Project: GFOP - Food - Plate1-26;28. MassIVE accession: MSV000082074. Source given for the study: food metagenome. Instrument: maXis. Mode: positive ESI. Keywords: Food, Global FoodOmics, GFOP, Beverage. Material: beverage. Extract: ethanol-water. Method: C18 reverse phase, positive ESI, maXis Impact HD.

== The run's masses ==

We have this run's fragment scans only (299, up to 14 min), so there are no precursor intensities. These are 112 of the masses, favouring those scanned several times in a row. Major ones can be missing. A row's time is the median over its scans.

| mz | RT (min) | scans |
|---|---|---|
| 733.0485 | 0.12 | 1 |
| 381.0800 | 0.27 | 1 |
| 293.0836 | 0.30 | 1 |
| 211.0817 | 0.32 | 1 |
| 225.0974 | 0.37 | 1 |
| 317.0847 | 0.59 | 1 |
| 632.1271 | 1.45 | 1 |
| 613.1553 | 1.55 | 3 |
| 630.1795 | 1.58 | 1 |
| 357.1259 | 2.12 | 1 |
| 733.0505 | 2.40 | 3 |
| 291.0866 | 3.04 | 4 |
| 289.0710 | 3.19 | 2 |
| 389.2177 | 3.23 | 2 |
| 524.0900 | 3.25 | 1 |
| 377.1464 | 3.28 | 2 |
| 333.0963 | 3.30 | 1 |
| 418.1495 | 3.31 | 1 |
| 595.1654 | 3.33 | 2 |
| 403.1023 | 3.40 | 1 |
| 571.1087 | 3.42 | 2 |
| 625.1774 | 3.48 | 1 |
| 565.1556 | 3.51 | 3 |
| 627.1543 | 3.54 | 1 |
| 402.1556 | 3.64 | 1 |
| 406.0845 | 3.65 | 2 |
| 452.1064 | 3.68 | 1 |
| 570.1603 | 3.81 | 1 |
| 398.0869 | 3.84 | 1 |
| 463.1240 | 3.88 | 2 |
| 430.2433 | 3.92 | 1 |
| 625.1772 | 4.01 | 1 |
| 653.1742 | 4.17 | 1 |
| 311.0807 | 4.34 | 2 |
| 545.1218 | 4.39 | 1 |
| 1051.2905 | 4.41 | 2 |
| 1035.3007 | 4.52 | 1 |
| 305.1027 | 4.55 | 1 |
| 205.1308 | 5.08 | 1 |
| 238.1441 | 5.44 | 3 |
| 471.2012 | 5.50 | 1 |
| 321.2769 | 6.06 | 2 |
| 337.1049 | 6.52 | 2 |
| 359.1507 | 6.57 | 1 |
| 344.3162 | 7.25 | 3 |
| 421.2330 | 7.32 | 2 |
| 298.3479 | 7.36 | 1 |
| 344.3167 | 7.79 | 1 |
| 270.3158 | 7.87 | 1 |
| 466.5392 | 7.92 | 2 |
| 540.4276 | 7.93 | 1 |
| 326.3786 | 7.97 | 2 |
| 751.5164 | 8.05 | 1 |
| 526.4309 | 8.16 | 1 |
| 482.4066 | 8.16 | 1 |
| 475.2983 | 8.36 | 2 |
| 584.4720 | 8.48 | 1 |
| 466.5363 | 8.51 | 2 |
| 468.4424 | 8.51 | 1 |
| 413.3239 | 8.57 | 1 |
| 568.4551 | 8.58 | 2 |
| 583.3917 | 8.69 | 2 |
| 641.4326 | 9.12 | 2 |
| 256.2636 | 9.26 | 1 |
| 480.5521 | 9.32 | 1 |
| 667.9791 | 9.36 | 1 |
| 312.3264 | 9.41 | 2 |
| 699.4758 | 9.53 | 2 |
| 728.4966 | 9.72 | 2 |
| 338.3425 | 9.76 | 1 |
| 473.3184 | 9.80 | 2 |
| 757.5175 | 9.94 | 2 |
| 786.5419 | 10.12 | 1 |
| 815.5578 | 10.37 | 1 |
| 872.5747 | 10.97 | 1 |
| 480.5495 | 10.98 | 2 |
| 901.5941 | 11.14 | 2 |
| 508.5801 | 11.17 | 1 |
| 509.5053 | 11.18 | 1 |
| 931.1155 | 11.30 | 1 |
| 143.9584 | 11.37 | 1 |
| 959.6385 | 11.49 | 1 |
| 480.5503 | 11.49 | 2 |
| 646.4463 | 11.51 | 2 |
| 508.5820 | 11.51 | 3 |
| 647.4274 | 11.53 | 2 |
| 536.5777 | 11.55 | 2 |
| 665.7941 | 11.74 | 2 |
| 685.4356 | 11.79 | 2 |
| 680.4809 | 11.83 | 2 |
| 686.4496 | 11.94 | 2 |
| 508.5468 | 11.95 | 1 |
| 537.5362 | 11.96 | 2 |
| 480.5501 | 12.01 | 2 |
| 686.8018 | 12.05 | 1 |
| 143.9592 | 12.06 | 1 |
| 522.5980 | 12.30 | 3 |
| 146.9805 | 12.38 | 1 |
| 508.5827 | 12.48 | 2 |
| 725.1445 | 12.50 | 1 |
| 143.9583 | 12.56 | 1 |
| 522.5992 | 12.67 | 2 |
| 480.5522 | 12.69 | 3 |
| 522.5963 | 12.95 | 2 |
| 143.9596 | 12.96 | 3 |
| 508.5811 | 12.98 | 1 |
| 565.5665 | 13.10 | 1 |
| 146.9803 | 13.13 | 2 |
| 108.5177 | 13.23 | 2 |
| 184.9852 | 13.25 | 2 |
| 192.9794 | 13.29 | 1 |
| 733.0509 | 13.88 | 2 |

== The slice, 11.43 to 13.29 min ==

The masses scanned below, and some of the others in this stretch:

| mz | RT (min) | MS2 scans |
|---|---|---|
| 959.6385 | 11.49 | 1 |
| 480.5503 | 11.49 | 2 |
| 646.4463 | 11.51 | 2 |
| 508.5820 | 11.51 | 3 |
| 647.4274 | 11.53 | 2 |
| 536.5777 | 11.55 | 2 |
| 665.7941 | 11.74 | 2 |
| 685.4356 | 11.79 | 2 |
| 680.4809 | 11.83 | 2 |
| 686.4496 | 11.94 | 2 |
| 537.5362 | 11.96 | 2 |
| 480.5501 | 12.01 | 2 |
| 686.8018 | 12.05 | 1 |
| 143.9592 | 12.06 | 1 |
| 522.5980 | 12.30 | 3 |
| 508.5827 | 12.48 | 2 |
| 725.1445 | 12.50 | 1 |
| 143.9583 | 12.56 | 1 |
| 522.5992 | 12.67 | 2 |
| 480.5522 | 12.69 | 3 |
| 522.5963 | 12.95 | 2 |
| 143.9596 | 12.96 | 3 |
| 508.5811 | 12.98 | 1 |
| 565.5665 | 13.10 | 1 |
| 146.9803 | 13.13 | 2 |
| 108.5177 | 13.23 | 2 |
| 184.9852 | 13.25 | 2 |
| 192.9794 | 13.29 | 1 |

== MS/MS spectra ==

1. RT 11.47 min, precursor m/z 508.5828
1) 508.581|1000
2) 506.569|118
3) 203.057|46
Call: Composition C35H74N+; not identified further.

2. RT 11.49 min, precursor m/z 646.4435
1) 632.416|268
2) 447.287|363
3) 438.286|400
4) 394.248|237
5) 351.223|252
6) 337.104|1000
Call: Formula candidates: C34H65NO8P+, score 0.26.

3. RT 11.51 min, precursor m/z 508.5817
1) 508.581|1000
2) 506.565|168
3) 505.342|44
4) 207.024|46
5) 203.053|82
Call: Composition C35H74N+; not identified further.

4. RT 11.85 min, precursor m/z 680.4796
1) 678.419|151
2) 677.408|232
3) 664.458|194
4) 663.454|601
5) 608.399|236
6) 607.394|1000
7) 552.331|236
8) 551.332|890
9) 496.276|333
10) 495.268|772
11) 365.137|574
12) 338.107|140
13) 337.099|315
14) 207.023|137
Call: Likely Tris(2,4-di-tert-butylphenyl)phosphate, CC(C)(C)c1ccc(OP(=O)(Oc2ccc(C(C)(C)C)cc2C(C)(C)C)Oc2ccc(C(C)(C)C)cc2C(C)(C)C)c(C(C)(C)C)c1 (C42H63O4P, [M+NH4]+). (p = 0.79).
Fragment ions:
  663.454 C42H64O4P+ loss of NH3
  607.394 C38H56O4P+ loss of C4H11N
  551.332 C34H48O4P+
  496.276 C30H41O4P+•
  495.268 C30H40O4P+
Possible structures for C42H63O4P [M+NH4]+ (probability):
  Tris(2,4-di-tert-butylphenyl)phosphate, CC(C)(C)c1ccc(OP(=O)(Oc2ccc(C(C)(C)C)cc2C(C)(C)C)Oc2ccc(C(C)(C)C)cc2C(C)(C)C)c(C(C)(C)C)c1 79%
  other 21%

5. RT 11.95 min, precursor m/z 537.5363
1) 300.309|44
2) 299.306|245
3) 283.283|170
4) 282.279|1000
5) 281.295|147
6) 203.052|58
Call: [M+H]+ of C34H68N2O2; a weak lead is N-[2-(hexadecanoylamino)ethyl]hexadecanamide, CCCCCCCCCCCCCCCC(=O)NCCNC(=O)CCCCCCCCCCCCCCC or something close to it. (p = 0.68).
Fragment ions:
  299.306 C18H39N2O+
  282.279 C18H36NO+
  281.295 C18H37N2+

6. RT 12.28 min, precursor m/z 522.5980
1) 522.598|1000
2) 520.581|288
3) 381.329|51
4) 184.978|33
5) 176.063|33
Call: Ion formula probably C36H76N+.

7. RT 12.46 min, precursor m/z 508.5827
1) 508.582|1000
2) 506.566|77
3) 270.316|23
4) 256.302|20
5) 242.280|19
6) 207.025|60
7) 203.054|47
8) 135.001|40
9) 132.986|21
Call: Ion formula probably C35H74N+. This scan alone may not settle the call.

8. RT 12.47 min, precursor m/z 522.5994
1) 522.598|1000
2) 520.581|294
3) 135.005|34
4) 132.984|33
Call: Composition C36H76N+; not identified further.

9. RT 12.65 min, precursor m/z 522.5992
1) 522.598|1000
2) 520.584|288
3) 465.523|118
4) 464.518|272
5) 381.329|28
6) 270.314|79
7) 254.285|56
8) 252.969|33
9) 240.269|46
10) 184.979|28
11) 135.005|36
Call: Ion formula probably C36H76N+.

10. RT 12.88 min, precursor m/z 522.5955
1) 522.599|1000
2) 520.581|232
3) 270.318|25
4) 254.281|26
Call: Ion formula probably C36H76N+.

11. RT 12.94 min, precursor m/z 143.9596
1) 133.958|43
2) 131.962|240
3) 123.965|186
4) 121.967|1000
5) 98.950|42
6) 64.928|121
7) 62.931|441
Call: Likely inorganic or metal-containing ion. (p = 0.80)

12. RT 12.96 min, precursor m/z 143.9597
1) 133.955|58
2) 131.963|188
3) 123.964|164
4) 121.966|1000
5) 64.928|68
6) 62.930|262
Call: Likely inorganic or metal-containing ion. (p = 0.80)

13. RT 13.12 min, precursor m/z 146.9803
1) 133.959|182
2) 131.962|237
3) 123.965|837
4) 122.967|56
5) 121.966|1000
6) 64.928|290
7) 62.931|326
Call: Likely inorganic or metal-containing ion. (p = 0.80)

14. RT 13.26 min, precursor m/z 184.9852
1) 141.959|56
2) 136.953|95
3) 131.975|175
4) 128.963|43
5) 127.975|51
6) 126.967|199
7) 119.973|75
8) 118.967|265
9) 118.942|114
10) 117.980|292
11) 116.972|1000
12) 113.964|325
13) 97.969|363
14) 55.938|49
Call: Likely inorganic or metal-containing ion. (p = 0.80)

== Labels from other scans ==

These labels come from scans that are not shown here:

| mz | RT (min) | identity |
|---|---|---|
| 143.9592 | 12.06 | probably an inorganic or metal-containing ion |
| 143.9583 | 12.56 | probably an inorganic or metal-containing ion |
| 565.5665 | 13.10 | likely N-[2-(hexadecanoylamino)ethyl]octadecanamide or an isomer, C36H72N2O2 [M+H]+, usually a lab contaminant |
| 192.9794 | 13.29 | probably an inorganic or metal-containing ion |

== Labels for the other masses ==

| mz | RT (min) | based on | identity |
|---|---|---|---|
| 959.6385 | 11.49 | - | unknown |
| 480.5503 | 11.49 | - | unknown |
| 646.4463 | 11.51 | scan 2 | unknown |
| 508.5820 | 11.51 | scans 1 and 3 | probably C35H74N+ |
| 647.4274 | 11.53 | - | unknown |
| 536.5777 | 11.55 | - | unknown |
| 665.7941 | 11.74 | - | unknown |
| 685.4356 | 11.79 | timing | probably [M+Na]+ of the molecule that gives 680.4809 (likely Tris(2,4-di-tert-butylphenyl)phosphate), usually a lab contaminant |
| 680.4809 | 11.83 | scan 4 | likely Tris(2,4-di-tert-butylphenyl)phosphate, C42H63O4P [M+NH4]+, usually a lab contaminant |
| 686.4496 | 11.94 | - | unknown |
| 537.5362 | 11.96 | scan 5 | tentatively N-[2-(hexadecanoylamino)ethyl]hexadecanamide or an isomer, C34H68N2O2 [M+H]+, usually a lab contaminant |
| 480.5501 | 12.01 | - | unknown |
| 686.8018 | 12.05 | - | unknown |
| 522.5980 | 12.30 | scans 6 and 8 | tentatively C36H76N+ |
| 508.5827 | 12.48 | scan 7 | tentatively C35H74N+ |
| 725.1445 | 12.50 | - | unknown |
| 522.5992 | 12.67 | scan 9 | tentatively C36H76N+ |
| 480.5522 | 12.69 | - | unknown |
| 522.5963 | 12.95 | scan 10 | tentatively C36H76N+ |
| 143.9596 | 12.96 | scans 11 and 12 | probably an inorganic or metal-containing ion |
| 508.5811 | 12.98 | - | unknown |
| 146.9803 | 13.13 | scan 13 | probably an inorganic or metal-containing ion |
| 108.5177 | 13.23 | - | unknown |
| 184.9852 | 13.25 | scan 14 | probably an inorganic or metal-containing ion |

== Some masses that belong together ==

- At 11.83 min, 2 masses probably come from one molecule, likely Tris(2,4-di-tert-butylphenyl)phosphate (C42H63O4P), usually a lab contaminant: 680.4809 [M+NH4]+ and 685.4356 [M+Na]+.